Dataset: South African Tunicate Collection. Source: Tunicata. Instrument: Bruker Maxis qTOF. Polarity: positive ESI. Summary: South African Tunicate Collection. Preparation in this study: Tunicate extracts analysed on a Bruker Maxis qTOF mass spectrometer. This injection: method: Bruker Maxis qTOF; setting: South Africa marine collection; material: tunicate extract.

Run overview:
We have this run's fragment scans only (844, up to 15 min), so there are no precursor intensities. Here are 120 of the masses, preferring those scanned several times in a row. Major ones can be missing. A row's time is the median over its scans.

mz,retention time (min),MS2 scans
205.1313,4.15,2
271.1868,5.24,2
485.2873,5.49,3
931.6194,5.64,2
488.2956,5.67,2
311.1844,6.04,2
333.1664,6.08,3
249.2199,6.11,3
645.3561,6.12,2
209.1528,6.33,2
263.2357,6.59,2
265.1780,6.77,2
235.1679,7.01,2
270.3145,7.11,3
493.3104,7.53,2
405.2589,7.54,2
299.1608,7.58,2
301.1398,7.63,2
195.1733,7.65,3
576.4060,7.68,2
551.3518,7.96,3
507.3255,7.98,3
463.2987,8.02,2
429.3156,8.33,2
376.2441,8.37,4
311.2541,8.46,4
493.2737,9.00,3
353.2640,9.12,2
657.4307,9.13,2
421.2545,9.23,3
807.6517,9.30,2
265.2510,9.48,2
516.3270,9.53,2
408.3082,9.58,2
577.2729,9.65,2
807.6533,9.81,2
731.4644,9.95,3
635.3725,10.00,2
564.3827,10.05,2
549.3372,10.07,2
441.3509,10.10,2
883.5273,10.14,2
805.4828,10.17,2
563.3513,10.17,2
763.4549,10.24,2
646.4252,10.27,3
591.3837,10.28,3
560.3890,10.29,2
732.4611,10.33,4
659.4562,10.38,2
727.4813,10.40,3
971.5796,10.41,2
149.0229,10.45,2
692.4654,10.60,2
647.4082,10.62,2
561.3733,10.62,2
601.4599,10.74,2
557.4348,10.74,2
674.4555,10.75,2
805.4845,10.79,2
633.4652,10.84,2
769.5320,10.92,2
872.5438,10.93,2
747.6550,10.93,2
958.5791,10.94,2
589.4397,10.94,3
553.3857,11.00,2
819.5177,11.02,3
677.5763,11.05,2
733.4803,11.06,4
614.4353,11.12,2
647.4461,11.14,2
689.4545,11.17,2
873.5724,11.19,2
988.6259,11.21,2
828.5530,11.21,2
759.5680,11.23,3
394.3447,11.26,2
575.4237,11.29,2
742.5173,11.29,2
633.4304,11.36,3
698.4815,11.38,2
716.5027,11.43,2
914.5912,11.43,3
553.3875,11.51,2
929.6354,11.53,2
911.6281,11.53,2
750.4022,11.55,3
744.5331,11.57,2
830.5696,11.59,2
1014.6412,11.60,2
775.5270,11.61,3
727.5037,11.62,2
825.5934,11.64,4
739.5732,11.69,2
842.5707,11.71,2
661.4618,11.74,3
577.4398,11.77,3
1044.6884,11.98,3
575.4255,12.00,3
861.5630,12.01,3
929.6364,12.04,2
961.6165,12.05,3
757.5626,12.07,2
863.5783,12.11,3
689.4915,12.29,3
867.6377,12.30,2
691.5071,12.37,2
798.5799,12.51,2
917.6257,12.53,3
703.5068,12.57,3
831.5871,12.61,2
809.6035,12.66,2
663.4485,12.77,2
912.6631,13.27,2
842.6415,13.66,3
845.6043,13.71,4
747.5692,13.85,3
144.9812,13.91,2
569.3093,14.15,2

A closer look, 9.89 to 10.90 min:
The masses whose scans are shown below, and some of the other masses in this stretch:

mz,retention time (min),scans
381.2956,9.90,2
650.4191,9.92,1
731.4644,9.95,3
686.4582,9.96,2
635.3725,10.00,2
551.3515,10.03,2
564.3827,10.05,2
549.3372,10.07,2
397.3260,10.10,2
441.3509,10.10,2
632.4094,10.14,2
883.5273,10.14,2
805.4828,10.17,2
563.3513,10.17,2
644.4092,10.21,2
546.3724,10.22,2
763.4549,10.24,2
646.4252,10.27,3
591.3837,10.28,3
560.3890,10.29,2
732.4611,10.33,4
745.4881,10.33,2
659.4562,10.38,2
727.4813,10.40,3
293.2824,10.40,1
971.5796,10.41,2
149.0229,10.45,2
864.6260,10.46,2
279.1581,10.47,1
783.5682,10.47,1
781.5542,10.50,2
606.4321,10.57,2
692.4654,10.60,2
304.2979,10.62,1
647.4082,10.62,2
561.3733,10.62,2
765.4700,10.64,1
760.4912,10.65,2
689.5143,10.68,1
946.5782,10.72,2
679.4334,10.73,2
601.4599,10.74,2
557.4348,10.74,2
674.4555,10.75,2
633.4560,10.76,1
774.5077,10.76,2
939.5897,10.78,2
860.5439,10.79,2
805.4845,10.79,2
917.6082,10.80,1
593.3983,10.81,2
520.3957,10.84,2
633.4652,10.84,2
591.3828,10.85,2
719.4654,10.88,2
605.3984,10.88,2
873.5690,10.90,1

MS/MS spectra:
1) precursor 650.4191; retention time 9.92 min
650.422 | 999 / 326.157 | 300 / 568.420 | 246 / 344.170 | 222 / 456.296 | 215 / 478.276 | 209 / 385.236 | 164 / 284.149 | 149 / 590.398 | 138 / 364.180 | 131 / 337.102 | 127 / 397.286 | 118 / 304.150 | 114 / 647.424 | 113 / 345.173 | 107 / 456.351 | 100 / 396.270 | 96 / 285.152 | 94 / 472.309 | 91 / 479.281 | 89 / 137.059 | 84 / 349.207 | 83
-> Mass differences fit C2H4O2 to 590.398. Ranked ion formulas (unconfirmed): C36H61NO7P+, score 0.10.

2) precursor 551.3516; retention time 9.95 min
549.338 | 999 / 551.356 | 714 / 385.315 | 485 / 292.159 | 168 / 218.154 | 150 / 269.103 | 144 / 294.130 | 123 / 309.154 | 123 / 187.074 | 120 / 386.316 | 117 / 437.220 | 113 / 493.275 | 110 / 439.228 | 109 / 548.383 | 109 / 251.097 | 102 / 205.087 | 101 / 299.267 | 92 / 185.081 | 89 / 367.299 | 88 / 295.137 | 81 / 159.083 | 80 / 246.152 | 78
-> Ranked ion formulas (unconfirmed): C30H51N2O5S+, score 0.14.

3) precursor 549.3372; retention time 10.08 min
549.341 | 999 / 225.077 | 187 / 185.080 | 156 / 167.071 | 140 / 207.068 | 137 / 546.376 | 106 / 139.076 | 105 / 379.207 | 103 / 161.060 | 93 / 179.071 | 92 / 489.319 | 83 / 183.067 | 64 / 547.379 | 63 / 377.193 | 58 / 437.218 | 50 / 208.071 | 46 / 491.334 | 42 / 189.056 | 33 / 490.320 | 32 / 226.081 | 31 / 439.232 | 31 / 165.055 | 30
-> Mass differences fit C2H4O2 to 489.319.

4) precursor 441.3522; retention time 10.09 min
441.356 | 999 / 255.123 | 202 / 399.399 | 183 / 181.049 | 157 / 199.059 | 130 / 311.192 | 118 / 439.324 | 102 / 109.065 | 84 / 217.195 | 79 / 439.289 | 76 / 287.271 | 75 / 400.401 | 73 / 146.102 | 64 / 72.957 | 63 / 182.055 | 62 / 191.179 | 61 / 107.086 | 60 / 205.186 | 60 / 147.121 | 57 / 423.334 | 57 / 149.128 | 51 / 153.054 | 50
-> Fragments with one fitting formula: 149.128 C6H17N2O2+, 107.086 C8H11+.

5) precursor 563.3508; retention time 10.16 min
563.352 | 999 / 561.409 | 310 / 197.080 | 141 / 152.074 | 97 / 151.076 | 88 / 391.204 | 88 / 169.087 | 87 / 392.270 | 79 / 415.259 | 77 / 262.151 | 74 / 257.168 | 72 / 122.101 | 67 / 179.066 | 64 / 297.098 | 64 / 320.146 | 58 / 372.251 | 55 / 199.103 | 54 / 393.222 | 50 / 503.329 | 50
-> Best ion formula, uncertain: C30H52NaO8+. A better scan would help confirm this.

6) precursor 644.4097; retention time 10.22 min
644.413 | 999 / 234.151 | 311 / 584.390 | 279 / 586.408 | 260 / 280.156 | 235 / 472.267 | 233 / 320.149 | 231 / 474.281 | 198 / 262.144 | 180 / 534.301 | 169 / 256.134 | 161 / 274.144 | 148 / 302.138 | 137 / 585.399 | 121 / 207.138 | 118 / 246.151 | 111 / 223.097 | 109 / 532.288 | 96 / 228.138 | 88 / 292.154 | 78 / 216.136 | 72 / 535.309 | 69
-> Mass differences fit C2H4O2 to 584.390.

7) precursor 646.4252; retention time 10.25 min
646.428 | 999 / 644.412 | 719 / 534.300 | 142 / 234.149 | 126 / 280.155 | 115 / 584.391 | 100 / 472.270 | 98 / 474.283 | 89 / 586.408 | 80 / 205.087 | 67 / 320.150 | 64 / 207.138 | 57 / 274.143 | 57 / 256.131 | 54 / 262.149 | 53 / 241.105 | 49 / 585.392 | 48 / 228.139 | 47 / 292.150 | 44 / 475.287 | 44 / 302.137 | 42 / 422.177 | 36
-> Best ion formula, uncertain: C35H61NNaO8+. A better scan would help confirm this.

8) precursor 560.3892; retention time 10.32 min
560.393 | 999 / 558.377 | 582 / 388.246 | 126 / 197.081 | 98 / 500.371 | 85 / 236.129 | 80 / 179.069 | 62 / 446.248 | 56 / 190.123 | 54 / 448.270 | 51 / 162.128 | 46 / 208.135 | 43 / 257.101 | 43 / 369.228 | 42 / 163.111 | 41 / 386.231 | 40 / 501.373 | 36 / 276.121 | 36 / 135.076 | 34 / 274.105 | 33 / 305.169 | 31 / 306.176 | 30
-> Best ion formula, uncertain: C31H55NNaO6+. A better scan would help confirm this.

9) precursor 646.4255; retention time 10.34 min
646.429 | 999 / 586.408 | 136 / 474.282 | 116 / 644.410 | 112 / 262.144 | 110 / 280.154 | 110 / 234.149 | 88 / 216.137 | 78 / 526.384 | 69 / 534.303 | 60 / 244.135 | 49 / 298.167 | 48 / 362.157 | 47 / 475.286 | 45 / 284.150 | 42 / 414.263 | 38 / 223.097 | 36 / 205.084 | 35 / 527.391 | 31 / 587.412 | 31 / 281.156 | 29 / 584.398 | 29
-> Best ion formula, uncertain: C35H61NNaO8+. A better scan would help confirm this. (p = 0.75).
Peak formulas, by exact mass:
  205.084: C10H14NaO3+
  223.097: C12H15O4+
  234.149: C14H20NO2+
  244.135: C15H18NO2+
  262.144: C15H20NO3+
  298.167: C15H24NO5+
  362.157: C17H25NNaO6+
  414.263: C23H37NNaO4+
  474.282: C25H41NNaO6+
  534.303: C27H45NNaO8+
  586.408: C33H57NNaO6+ (C2H4O2 lost)
  646.429: precursor

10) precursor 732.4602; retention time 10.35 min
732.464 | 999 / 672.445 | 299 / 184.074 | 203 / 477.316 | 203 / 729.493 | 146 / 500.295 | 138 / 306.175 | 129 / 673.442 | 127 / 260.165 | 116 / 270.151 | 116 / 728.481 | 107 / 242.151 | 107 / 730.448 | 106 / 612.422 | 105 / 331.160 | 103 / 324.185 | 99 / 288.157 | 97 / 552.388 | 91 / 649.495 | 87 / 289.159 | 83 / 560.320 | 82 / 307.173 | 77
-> Level 4: C41H67NO8P+.
Peak formulas, by exact mass:
  184.074: C5H15NO4P+
  242.151: C9H25NO4P+
  260.165: C16H22NO2+
  270.151: C17H20NO2+
  288.157: C10H27NO6P+
  289.159: C21H21O+
  477.316: C28H46O4P+
  500.295: C29H43NO4P+
  612.422: C37H59NO4P+
  732.464: precursor

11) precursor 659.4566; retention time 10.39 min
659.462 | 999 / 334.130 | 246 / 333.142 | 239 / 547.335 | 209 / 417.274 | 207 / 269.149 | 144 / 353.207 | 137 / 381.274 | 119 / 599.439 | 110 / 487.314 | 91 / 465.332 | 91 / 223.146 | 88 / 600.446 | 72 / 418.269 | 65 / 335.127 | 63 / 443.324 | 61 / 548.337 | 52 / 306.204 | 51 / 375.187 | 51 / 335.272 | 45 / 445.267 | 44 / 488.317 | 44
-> Likely formula C36H64N2O7 ([M+Na]+, ion C36H64N2NaO7+). (p = 0.88). Class: Carboxylic acids and derivatives.
Peak formulas, by exact mass:
  334.130: C17H20NO6+
  375.187: C18H28N2NaO5+
  445.267: C23H38N2NaO5+
  487.314: C26H44N2NaO5+
  547.335: C28H48N2NaO7+
  599.439: C34H60N2NaO5+ (C2H4O2 lost)
  659.462: precursor

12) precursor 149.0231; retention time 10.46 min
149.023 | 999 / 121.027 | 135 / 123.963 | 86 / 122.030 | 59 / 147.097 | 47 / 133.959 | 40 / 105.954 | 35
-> Best ion formula, uncertain: C8H5O3+. A better scan would help confirm this.

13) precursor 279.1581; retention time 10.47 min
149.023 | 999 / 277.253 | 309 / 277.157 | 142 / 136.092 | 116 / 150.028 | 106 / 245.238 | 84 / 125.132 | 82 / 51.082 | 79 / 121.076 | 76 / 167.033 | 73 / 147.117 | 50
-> Likely formula C16H22O4 ([M+H]+, ion C16H23O4+). (p = 0.96). Class: Benzene and substituted derivatives.
Peak formulas, by exact mass:
  125.132: C9H17+
  147.117: C11H15+
  149.023: C8H5O3+
Chance of each structure for C16H22O4 [M+H]+:
  Diisobutyl phthalate, CC(C)COC(=O)c1ccccc1C(=O)OCC(C)C: 0.16
  Dibutyl phthalate, CCCCOC(=O)c1ccccc1C(=O)OCCCC: 0.04
  none of these: 0.80

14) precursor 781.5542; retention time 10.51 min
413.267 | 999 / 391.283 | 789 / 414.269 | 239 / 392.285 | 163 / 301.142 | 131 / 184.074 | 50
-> Best ion formula, uncertain: C44H79NO8P+. The selected precursor is its M+1 isotope peak. (p = 0.85)

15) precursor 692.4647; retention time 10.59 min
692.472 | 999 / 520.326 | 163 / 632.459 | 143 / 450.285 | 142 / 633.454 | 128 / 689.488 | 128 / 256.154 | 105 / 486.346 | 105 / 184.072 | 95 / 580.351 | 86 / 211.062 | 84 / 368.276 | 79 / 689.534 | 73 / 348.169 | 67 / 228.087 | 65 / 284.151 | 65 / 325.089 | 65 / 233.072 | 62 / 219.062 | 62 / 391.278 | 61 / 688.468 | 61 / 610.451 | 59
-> The ion is best explained as C39H67NO7P+.
Peak formulas, by exact mass:
  219.062: C5H16O7P+
  256.154: C13H22NO4+
  692.472: precursor

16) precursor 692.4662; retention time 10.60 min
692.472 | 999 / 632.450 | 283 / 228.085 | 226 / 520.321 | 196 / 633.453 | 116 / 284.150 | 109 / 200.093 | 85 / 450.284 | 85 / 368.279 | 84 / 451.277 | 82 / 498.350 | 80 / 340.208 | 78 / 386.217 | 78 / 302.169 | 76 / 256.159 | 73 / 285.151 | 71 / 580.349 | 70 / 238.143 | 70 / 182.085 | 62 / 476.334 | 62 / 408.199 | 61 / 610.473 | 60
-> Mass differences fit C2H4O2 to 632.450.

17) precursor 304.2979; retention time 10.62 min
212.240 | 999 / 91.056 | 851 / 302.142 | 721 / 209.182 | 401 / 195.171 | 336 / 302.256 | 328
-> Composition C21H38N+; not identified further.

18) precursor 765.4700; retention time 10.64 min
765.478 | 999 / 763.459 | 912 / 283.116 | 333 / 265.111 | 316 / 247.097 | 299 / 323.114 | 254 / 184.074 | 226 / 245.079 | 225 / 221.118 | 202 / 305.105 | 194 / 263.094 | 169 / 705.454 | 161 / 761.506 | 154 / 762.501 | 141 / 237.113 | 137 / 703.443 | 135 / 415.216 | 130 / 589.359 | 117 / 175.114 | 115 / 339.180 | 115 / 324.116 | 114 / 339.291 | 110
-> Mass differences fit C2H4O2 to 705.454.

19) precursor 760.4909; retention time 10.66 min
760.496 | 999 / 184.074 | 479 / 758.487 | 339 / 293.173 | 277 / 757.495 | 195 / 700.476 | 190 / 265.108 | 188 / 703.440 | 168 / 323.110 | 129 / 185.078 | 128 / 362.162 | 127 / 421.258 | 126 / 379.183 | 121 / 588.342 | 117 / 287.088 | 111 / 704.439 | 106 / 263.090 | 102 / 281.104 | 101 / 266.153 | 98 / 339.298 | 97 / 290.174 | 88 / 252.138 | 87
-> Level 4: C43H71NO8P+.
Peak formulas, by exact mass:
  184.074: C5H15NO4P+
  265.108: C14H17O5+
  290.174: C17H24NO3+
  293.173: C17H25O4+
  588.342: C33H51NO6P+
  703.440: C40H64O8P+ (C3H7N lost)
  760.496: precursor

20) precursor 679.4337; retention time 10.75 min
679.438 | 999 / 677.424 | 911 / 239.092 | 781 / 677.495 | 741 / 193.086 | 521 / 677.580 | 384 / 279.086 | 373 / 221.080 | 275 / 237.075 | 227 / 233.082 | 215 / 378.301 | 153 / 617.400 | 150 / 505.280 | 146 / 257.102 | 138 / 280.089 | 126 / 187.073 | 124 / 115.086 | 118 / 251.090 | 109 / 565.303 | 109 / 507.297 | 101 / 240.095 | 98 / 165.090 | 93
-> Fragments with one fitting formula: 115.086 C5H11N2O+.

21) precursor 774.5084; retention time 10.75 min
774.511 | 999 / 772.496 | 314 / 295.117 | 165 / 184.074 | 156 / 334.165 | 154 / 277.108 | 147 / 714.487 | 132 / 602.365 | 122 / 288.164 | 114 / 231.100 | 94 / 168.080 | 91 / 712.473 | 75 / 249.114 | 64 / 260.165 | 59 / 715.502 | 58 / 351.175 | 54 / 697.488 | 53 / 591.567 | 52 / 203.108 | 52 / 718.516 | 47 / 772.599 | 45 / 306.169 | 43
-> Best ion formula, uncertain: C44H73NO8P+. (p = 0.58).
Peak formulas, by exact mass:
  168.080: C12H10N+
  184.074: C5H15NO4P+
  203.108: C13H15O2+
  231.100: C7H20O6P+
  249.114: C14H17O4+
  260.165: C16H22NO2+
  277.108: C15H17O5+
  712.473: C42H67NO6P+ (C2H6O2 lost)
  714.487: C42H69NO6P+ (C2H4O2 lost)
  718.516: C42H73NO6P+ (C2O2 lost)
  774.511: precursor

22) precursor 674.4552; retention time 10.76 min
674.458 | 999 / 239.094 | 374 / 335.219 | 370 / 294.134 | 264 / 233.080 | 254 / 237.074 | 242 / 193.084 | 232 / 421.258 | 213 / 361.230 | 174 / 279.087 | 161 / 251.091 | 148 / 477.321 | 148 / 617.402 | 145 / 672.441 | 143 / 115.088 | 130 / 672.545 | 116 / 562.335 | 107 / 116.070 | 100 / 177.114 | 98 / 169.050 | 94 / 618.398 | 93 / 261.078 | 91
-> Mass differences fit C4H8 to 618.398. Fragments with one fitting formula: 116.070 C5H10NO2+.

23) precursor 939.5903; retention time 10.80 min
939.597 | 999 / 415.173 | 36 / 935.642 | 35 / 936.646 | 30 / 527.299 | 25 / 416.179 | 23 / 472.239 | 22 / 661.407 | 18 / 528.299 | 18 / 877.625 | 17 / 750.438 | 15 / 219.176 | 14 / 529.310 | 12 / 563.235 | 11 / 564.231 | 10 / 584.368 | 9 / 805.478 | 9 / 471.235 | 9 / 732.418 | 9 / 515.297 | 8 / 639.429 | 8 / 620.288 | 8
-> Tentatively CC(C)(C)c1cc(CCC(=O)OCC(CO)(COC(=O)CCc2cc(C(C)(C)C)c(O)c(C(C)(C)C)c2)COC(=O)CCc2cc(C(C)(C)C)c(O)c(C(C)(C)C)c2)cc(C(C)(C)C)c1O or a related isomer (C56H84O10, [M+Na]+). (p = 0.51).
Peak formulas, by exact mass:
  219.176: C15H23O+
  529.310: C36H42NaO2+
  939.597: precursor
Chance of each structure for C56H84O10 [M+Na]+:
  CC(C)(C)c1cc(CCC(=O)OCC(CO)(COC(=O)CCc2cc(C(C)(C)C)c(O)c(C(C)(C)C)c2)COC(=O)CCc2cc(C(C)(C)C)c(O)c(C(C)(C)C)c2)cc(C(C)(C)C)c1O: 0.38
  COCC(COC(=O)CCc1cc(C(C)C)c(O)c(C(C)(C)C)c1)(COC(=O)CCc1cc(C(C)(C)C)c(O)c(C(C)(C)C)c1)COC(=O)CCc1cc(C(C)(C)C)c(O)c(C(C)(C)C)c1: 0.05
  none of these: 0.57

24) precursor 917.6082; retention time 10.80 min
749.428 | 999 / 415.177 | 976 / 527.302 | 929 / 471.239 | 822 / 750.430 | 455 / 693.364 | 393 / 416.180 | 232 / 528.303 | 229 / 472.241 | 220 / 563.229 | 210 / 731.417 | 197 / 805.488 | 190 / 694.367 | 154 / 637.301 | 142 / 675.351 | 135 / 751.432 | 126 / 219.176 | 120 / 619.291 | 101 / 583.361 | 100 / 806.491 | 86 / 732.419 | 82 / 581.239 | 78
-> Comes out with scan 23, and the two masses fit one molecule, C56H84O10, as [M+Na]+ there and [M+H]+ here. [M+H]+ of C56H84O10; best candidate, uncertain: CC(C)(C)c1cc(CCC(=O)OCC(CO)(COC(=O)CCc2cc(C(C)(C)C)c(O)c(C(C)(C)C)c2)COC(=O)CCc2cc(C(C)(C)C)c(O)c(C(C)(C)C)c2)cc(C(C)(C)C)c1O. (p = 0.66).
Peak formulas, by exact mass:
  219.176: C15H23O+
  415.177: C23H27O7+
  471.239: C27H35O7+
  527.302: C31H43O7+
  563.229: C32H35O9+
  581.239: C32H37O10+
  583.361: C35H51O7+
  619.291: C36H43O9+
  637.301: C36H45O10+
  675.351: C40H51O9+
  693.364: C40H53O10+
  731.417: C44H59O9+
  749.428: C44H61O10+
  805.488: C48H69O10+
Chance of each structure for C56H84O10 [M+H]+:
  CC(C)(C)c1cc(CCC(=O)OCC(CO)(COC(=O)CCc2cc(C(C)(C)C)c(O)c(C(C)(C)C)c2)COC(=O)CCc2cc(C(C)(C)C)c(O)c(C(C)(C)C)c2)cc(C(C)(C)C)c1O: 0.66
  none of these: 0.34

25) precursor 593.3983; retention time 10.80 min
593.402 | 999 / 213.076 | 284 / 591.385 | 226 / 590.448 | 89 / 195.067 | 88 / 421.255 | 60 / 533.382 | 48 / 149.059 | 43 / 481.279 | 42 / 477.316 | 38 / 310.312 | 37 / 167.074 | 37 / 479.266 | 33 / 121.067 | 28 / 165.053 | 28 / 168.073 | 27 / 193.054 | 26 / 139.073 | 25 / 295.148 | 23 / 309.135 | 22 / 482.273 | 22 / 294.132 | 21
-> Best ion formula, uncertain: C32H58NaO8+. (p = 0.56).
Peak formulas, by exact mass:
  139.073: C6H12NaO2+
  149.059: C9H9O2+
  165.053: C7H10NaO3+
  195.067: C10H11O4+
  213.076: C10H13O5+
  309.135: C16H21O6+
  421.255: C22H38NaO6+
  477.316: C26H46NaO6+
  479.266: C24H40NaO8+
  481.279: C24H42NaO8+
  533.382: C30H54NaO6+ (C2H4O2 lost)
  593.402: precursor
Chance of each structure for C32H58O8 [M+Na]+:
  tris(2-ethylhexyl) 2-acetyloxypropane-1,2,3-tricarboxylate, CCCCC(CC)COC(=O)CC(CC(=O)OCC(CC)CCCC)(OC(C)=O)C(=O)OCC(CC)CCCC: 0.22
  CC(=O)OC(CC(=O)OCCCCCC(C)C)(CC(=O)OCCCCCC(C)C)C(=O)OCCCCCC(C)C: 0.08
  none of these: 0.70

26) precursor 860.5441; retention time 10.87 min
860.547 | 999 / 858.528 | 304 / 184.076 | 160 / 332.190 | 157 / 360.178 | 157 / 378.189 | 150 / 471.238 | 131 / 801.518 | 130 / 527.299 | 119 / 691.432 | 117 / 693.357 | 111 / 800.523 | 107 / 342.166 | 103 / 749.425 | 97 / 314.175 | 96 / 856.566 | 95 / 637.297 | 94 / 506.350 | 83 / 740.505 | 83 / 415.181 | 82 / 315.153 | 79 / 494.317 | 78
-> Best ion formula, uncertain: C48H79NO10P+. (p = 0.58).
Peak formulas, by exact mass:
  184.076: C12H10NO+
  342.166: C13H29NO7P+
  506.350: C29H48NO6+
  691.432: C39H64O8P+
  800.523: C46H75NO8P+ (C2H4O2 lost)
  860.547: precursor

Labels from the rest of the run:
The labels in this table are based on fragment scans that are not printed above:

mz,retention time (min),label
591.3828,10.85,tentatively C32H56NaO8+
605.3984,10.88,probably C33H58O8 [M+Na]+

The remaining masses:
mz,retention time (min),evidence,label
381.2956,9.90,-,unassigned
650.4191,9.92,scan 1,unassigned
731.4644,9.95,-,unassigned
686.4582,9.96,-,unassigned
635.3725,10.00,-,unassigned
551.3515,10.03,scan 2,unassigned
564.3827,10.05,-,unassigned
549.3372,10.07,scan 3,unassigned
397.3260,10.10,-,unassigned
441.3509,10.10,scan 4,unassigned
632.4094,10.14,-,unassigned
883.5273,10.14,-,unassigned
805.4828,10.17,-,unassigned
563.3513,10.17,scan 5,tentatively C30H52NaO8+
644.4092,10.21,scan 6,unassigned
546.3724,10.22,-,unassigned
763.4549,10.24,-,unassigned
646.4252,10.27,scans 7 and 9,tentatively C35H61NNaO8+
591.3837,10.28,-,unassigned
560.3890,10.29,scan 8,tentatively C31H55NNaO6+
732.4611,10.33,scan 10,C41H67NO8P+
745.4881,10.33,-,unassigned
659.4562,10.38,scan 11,probably C36H64N2O7 [M+Na]+
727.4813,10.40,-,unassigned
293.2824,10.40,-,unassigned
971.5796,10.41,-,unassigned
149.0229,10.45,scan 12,tentatively C8H5O3+
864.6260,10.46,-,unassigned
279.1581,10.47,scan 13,probably C16H22O4 [M+H]+
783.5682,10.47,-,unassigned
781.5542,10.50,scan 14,perhaps an isotope peak of C44H79NO8P+
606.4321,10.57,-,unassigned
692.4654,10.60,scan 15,C39H67NO7P+
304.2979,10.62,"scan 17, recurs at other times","probably C21H38N+ (perhaps background, or a peak's tail)"
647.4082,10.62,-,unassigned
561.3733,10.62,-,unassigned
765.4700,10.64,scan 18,unassigned
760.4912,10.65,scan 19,C43H71NO8P+
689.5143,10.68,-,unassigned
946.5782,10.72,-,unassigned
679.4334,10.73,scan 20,unassigned
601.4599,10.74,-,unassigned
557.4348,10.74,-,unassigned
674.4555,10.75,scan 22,unassigned
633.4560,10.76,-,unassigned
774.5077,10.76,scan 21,tentatively C44H73NO8P+
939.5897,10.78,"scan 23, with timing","probably [M+Na]+ of the molecule that gives 917.6082 (C56H84O10), usually a lab contaminant"
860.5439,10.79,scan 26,tentatively C48H79NO10P+
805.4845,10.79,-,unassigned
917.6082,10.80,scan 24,"tentatively CC(C)(C)c1cc(CCC(=O)OCC(CO)(COC(=O)CCc2cc(C(C)(C)C)c(O)c(C(C)(C)C)c2)COC(=O)CCc2cc(C(C)(C)C)c(O)c(C(C)(C)C)c2)cc(C(C)(C)C)c1O, C56H84O10 [M+H]+, usually a lab contaminant"
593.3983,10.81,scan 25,tentatively C32H58NaO8+
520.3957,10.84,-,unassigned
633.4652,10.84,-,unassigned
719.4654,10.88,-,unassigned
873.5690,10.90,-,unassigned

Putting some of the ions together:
- At 10.80 min, 2 masses probably come from one molecule, tentatively CC(C)(C)c1cc(CCC(=O)OCC(CO)(COC(=O)CCc2cc(C(C)(C)C)c(O)c(C(C)(C)C)c2)COC(=O)CCc2cc(C(C)(C)C)c(O)c(C(C)(C)C)c2)cc(C(C)(C)C)c1O (C56H84O10), usually a lab contaminant: 917.6082 [M+H]+ and 939.5897 [M+Na]+.